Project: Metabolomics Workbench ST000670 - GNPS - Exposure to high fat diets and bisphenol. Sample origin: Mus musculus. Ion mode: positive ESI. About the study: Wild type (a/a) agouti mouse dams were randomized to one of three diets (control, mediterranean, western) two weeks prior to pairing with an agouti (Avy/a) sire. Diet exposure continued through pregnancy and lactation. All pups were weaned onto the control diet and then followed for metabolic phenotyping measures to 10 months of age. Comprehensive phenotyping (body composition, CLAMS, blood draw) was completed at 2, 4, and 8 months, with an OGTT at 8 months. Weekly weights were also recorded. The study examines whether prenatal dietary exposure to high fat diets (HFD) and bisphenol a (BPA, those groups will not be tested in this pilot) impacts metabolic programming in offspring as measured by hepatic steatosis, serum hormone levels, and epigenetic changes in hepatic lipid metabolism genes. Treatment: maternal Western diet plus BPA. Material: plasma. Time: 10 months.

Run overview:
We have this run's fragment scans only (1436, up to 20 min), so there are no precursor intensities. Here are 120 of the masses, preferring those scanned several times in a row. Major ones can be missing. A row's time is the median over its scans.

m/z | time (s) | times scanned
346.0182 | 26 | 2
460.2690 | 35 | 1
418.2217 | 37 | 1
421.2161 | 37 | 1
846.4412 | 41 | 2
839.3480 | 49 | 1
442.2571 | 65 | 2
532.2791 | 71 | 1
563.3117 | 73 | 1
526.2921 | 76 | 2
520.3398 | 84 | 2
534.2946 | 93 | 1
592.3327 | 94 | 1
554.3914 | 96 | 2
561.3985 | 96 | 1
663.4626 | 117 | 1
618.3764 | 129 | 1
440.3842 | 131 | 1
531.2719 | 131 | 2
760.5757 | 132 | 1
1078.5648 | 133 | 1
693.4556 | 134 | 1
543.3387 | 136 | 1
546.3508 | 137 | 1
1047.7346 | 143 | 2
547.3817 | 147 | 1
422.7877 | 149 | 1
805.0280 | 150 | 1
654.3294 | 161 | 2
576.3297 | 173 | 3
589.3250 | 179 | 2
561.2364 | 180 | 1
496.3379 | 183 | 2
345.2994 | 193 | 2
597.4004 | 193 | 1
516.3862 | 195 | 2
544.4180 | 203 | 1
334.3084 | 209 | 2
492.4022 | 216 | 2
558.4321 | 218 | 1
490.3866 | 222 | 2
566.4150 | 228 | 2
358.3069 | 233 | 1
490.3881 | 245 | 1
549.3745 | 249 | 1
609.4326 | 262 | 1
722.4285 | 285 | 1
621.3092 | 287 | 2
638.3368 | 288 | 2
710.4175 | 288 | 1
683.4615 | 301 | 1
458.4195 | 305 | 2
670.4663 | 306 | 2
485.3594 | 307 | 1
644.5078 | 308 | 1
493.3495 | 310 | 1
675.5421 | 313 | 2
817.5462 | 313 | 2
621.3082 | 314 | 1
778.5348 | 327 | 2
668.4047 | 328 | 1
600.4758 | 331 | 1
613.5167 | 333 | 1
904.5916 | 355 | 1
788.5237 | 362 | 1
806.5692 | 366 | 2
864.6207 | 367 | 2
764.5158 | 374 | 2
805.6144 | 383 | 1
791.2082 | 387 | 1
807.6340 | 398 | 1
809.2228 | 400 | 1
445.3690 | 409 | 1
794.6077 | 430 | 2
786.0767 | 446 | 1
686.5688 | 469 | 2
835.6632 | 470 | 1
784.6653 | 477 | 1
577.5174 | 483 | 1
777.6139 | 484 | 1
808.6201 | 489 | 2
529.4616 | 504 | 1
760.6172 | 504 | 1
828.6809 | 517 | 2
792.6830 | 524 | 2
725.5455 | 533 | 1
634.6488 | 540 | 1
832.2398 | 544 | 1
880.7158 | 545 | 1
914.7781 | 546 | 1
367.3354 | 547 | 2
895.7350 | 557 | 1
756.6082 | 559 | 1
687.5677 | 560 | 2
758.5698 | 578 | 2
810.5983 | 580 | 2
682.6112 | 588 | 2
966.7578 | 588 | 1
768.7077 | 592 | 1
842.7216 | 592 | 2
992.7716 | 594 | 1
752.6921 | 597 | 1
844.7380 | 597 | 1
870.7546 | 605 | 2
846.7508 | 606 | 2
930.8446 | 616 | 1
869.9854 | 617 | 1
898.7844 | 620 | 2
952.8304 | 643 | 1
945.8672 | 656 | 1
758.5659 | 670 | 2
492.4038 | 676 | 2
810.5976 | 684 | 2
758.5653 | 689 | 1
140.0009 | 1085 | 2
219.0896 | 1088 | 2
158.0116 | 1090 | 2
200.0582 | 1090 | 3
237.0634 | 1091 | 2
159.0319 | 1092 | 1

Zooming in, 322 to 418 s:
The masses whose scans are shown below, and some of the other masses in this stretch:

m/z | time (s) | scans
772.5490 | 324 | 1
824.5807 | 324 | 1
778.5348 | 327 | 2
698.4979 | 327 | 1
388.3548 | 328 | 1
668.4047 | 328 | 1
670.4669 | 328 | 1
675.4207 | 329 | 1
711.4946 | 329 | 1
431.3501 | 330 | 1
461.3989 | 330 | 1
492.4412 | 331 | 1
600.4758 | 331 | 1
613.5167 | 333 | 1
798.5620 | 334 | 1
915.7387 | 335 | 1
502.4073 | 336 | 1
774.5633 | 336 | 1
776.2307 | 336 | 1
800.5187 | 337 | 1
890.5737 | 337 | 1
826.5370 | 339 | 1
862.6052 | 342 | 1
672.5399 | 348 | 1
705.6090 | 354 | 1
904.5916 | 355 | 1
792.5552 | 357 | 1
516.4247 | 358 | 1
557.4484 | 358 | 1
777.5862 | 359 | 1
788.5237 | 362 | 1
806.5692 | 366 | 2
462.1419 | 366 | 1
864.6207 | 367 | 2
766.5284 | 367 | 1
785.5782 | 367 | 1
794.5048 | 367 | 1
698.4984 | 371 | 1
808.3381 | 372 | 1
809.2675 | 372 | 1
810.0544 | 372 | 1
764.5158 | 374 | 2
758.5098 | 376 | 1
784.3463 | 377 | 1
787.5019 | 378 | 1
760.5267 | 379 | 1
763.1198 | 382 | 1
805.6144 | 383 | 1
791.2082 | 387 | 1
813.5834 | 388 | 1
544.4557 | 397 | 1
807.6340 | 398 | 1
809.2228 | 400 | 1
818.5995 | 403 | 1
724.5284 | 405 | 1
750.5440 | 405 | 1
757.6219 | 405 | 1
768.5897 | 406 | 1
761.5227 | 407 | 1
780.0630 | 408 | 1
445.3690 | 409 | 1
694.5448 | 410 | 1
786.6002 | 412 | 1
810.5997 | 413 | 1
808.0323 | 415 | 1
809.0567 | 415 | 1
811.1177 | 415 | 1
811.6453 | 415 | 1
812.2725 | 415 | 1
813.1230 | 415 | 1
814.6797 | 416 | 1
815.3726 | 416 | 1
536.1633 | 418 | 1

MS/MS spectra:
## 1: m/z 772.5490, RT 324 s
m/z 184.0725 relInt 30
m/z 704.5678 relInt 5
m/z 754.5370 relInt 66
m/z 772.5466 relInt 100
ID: Tentatively the lipid PC 34:3;O (C42H78NO9P, [M+H]+). A better scan would help confirm this.
Assigned peaks:
m/z 772.5466 C42H79NO9P+ (precursor)
m/z 754.5370 C42H77NO8P+
m/z 184.0725 C5H15NO4P+

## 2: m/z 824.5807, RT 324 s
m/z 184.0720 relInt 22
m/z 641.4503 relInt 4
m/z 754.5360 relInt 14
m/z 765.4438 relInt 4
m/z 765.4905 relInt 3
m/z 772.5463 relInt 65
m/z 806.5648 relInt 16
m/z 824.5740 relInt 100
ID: Ion C46H83NO9P+, likely [M+H]+ of C46H82NO9P; structure open. Class: Glycerophospholipids.
Assigned peaks:
m/z 824.5740 C46H83NO9P+ (precursor)
m/z 806.5648 C46H81NO8P+
m/z 772.5463 C42H79NO9P+
m/z 754.5360 C42H77NO8P+
m/z 641.4503 C36H66O7P+
m/z 184.0720 C5H15NO4P+

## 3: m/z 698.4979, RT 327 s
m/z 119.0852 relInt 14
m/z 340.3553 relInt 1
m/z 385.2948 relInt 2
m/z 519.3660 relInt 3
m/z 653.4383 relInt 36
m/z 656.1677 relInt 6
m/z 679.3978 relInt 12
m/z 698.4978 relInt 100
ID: Mass differences fit C2H7N to 653.4383. Fragments with one fitting formula: 119.0852 C9H11+. No confident formula. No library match.

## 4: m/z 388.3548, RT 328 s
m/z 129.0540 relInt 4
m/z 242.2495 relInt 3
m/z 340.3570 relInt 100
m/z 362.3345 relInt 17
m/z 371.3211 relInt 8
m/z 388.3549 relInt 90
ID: Tentatively the lipid FA 24:1 amide (C24H47NO, [M+Na]+). Another ion of the same compound would help confirm this.
Assigned peaks:
m/z 388.3549 C24H47NNaO+ (precursor)
m/z 340.3570 C22H46NO+

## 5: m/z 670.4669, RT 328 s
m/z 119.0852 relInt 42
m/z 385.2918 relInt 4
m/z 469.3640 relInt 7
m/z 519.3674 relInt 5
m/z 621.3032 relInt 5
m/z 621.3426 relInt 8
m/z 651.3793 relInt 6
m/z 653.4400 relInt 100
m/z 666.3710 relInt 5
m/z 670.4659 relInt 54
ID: Ion C40H64NO7+, likely [M+NH4]+ of C40H60O7; structure open.
Assigned peaks:
m/z 670.4659 C40H64NO7+ (precursor)
m/z 653.4400 C40H61O7+
m/z 519.3674 C31H51O6+
m/z 119.0852 C9H11+

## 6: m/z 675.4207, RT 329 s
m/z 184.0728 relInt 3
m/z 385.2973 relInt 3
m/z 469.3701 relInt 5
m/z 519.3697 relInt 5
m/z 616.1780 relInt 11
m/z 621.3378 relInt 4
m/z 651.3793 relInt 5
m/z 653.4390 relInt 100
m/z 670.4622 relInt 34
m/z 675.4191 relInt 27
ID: Elutes with scan 5, and the two masses fit one molecule, C40H60O7, as [M+NH4]+ there and [M+Na]+ here. That would make the ion C40H60NaO7+.

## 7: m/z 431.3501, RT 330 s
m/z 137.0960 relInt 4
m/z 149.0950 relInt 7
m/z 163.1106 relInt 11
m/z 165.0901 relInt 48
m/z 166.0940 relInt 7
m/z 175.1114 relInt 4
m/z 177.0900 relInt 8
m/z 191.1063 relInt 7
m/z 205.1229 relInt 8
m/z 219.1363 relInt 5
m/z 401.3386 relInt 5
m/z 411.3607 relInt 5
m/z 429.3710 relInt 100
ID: Ion formula probably C28H47O3+. A better scan would help confirm this.

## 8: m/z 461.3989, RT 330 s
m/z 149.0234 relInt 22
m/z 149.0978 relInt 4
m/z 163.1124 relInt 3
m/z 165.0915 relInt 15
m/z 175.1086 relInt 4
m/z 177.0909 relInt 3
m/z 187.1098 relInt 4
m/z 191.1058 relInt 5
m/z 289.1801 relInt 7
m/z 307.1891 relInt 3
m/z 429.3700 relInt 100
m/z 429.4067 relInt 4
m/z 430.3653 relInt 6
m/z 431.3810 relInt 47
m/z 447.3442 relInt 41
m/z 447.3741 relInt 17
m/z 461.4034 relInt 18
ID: The ion is C30H53O3+. A better scan would help confirm this.

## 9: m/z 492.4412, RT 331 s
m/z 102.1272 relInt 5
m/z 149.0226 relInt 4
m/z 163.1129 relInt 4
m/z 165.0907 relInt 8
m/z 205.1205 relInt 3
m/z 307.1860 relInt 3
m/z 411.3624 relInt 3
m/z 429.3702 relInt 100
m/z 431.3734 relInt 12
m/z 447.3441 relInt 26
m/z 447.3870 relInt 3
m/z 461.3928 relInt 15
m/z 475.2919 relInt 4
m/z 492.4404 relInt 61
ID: Formula candidates: C31H58NO3+, score 0.65. If C31H58NO3+: peaks explained: 429.3702 C29H49O2+, 165.0907 C10H13O2+, 102.1272 C6H16N+. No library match.

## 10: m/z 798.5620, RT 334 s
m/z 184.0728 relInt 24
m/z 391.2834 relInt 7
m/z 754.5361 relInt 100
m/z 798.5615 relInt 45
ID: Tentatively the lipid PC 36:4;O (C44H80NO9P, [M+H]+).
Assigned peaks:
m/z 798.5615 C44H81NO9P+ (precursor)
m/z 754.5361 C42H77NO8P+
m/z 391.2834 C24H39O4+
m/z 184.0728 C5H15NO4P+

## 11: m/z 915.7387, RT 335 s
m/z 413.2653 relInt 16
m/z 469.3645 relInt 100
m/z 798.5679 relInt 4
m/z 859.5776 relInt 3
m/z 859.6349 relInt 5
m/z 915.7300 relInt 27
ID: The ion is C58H100NaO6+.
Assigned peaks:
m/z 915.7300 C58H100NaO6+ (precursor)
m/z 413.2653 C24H38NaO4+

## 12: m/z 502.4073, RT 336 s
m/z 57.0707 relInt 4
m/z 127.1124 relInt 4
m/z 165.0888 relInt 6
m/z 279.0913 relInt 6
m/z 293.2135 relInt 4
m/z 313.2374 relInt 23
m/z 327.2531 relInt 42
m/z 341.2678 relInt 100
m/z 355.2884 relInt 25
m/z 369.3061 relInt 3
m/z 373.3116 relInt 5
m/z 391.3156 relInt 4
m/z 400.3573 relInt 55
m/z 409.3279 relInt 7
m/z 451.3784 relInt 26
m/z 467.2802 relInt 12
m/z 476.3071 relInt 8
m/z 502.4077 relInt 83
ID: Formula candidates: C28H56NO6+, score 0.19. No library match.

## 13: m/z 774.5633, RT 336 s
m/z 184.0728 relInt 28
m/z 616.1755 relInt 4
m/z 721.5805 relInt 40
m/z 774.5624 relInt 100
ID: The ion is C42H81NO9P+. A better scan would help confirm this.

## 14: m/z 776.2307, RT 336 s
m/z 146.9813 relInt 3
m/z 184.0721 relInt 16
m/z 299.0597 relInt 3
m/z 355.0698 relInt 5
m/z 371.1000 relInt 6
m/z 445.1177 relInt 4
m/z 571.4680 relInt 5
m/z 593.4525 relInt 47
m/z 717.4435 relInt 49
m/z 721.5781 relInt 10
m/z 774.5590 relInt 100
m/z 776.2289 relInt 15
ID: Likely siloxane background ion. A better scan would help confirm this.

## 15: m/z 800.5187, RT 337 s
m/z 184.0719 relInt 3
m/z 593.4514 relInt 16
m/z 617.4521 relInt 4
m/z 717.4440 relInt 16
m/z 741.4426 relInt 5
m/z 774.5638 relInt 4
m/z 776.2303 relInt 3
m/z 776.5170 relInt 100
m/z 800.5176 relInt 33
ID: Ion formula probably C44H76NNaO8P+. A better scan would help confirm this.

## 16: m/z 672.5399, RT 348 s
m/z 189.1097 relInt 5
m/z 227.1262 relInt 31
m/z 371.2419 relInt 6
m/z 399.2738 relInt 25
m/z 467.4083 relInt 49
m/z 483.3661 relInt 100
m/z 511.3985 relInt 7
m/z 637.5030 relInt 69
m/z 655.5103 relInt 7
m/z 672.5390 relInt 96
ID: The ion is C38H74NO8+. Class: Glycerolipids.
Assigned peaks:
m/z 672.5390 C38H74NO8+ (precursor)
m/z 655.5103 C38H71O8+
m/z 637.5030 C38H69O7+
m/z 511.3985 C30H55O6+
m/z 483.3661 C28H51O6+
m/z 467.4083 C29H55O4+
m/z 399.2738 C22H39O6+
m/z 371.2419 C20H35O6+
m/z 227.1262 C12H19O4+

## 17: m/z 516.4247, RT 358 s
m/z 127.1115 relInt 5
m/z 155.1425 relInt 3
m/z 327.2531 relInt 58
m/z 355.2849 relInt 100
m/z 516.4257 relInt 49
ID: The ion is C29H58NO6+. Class: Glycerolipids.
Assigned peaks:
m/z 516.4257 C29H58NO6+ (precursor)
m/z 355.2849 C21H39O4+
m/z 327.2531 C19H35O4+
m/z 127.1115 C8H15O+

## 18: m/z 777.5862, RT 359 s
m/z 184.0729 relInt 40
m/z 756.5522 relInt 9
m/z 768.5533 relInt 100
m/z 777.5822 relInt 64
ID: Ion formula probably C42H83NO9P+. What was isolated is the M+1 isotope of that ion.

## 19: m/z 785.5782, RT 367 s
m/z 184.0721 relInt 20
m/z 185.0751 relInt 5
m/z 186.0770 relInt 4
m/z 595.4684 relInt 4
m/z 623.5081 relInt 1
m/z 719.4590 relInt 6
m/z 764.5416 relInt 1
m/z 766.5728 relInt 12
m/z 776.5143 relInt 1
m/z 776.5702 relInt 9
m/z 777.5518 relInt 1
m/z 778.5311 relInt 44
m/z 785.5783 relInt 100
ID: Ion formula probably C43H82N2O8P+.

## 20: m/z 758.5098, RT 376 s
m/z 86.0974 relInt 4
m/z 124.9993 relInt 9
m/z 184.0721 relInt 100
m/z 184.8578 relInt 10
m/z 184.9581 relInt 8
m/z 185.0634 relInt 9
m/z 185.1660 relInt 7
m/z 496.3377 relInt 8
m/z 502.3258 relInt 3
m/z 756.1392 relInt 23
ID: Ion formula probably C39H78KNO8P+. Another ion of the same compound would help confirm this.

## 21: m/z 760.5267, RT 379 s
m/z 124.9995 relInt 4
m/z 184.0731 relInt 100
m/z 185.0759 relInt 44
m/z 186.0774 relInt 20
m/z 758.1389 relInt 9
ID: Lipid: PC O-36:8 (C44H74NO7P, [M+H]+).
Assigned peaks:
m/z 184.0731 C5H15NO4P+
m/z 124.9995 C2H6O4P+

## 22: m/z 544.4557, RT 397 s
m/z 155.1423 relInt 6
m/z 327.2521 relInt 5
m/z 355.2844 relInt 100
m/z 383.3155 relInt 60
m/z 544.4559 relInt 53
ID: The ion is C31H62NO6+. Class: Glycerolipids.
Assigned peaks:
m/z 544.4559 C31H62NO6+ (precursor)
m/z 383.3155 C23H43O4+
m/z 355.2844 C21H39O4+
m/z 327.2521 C19H35O4+
m/z 155.1423 C10H19O+

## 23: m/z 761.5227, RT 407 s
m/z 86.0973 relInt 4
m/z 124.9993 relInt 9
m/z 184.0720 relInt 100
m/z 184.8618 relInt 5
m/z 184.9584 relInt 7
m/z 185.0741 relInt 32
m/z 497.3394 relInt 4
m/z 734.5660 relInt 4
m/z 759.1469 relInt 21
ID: Probably SM 38:8;O3, C43H73N2O7P, as [M+H]+.
Assigned peaks:
m/z 184.0720 C5H15NO4P+
m/z 124.9993 C2H6O4P+

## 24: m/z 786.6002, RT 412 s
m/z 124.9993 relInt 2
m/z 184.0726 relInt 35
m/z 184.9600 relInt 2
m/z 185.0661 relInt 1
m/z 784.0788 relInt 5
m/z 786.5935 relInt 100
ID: Fragments are those of a phosphatidylcholine. Mass fits PC 36:2, C44H84NO8P, as [M+H]+. Sum composition; the individual chains are not resolved.
Assigned peaks:
m/z 786.5935 C44H85NO8P+ (precursor)
m/z 184.0726 C5H15NO4P+
m/z 124.9993 C2H6O4P+

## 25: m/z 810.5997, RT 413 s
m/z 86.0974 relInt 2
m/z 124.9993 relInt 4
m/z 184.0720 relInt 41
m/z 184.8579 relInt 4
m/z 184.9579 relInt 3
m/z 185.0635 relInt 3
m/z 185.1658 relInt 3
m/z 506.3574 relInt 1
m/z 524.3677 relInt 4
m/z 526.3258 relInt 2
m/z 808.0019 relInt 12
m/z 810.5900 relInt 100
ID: Lipid: PC 38:4 (C46H84NO8P, [M+H]+).
Assigned peaks:
m/z 810.5900 C46H85NO8P+ (precursor)
m/z 526.3258 C28H49NO6P+
m/z 524.3677 C26H55NO7P+
m/z 184.0720 C5H15NO4P+
m/z 124.9993 C2H6O4P+

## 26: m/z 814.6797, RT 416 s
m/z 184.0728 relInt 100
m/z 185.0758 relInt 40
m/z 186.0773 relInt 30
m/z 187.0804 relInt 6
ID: Probably SM 41:3;O2, C46H89N2O6P, as [M+NH4]+.
Assigned peaks:
m/z 184.0728 C5H15NO4P+

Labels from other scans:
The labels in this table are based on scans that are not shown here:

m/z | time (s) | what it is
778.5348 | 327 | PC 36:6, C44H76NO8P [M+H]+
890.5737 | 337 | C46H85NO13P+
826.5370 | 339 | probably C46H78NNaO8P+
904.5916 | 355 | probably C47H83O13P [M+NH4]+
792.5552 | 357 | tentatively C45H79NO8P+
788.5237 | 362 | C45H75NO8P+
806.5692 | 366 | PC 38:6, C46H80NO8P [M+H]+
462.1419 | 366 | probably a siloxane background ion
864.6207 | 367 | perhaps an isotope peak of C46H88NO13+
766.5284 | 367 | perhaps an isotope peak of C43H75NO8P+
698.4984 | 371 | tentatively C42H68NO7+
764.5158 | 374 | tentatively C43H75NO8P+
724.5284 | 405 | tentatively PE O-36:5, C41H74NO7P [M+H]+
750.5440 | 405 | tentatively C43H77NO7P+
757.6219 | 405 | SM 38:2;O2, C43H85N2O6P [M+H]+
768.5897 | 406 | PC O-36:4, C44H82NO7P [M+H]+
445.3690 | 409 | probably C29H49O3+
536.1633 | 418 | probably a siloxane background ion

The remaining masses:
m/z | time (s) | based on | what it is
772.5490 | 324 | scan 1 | tentatively PC 34:3;O, C42H78NO9P [M+H]+
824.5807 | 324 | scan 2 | probably C46H82NO9P [M+H]+
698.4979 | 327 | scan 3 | unknown
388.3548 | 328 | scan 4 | tentatively FA 24:1 amide, C24H47NO [M+Na]+, usually a lab contaminant
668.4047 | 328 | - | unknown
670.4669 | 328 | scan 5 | probably C40H60O7 [M+NH4]+
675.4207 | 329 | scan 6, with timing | probably [M+Na]+ of the molecule that gives 670.4669 (C40H60O7)
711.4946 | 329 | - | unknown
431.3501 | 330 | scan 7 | tentatively C28H47O3+
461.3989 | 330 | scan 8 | probably C30H53O3+
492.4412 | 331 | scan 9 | unknown
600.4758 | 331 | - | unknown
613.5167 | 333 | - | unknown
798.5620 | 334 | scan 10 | tentatively PC 36:4;O, C44H80NO9P [M+H]+
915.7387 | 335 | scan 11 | C58H100NaO6+
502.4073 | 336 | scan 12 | unknown
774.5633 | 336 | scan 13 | probably C42H81NO9P+
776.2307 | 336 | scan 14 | probably a siloxane background ion
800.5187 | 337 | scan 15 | tentatively C44H76NNaO8P+
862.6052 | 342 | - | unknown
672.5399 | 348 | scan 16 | C38H74NO8+
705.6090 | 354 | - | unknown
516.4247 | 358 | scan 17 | C29H58NO6+
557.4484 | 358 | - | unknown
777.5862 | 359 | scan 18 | perhaps an isotope peak of C42H83NO9P+
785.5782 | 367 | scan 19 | tentatively C43H82N2O8P+
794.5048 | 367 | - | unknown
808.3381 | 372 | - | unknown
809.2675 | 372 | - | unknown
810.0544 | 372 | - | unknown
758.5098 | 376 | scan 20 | tentatively C39H78KNO8P+
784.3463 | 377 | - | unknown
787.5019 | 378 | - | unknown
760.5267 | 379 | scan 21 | PC O-36:8, C44H74NO7P [M+H]+
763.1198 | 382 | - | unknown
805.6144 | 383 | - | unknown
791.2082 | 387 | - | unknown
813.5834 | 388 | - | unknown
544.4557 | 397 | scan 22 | C31H62NO6+
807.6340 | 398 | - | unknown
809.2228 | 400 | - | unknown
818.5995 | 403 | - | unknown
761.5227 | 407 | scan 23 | likely SM 38:8;O3, C43H73N2O7P [M+H]+
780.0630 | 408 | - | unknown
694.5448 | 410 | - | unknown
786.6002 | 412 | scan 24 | PC 36:2, C44H84NO8P [M+H]+
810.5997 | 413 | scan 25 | PC 38:4, C46H84NO8P [M+H]+
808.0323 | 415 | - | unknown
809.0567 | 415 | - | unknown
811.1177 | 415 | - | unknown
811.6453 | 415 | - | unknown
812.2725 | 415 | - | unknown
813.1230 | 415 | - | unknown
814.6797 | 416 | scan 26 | likely SM 41:3;O2, C46H89N2O6P [M+NH4]+
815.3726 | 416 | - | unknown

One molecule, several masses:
- At 328 s, 2 masses probably come from one molecule, C40H60O7: 670.4669 [M+NH4]+ and 675.4207 [M+Na]+.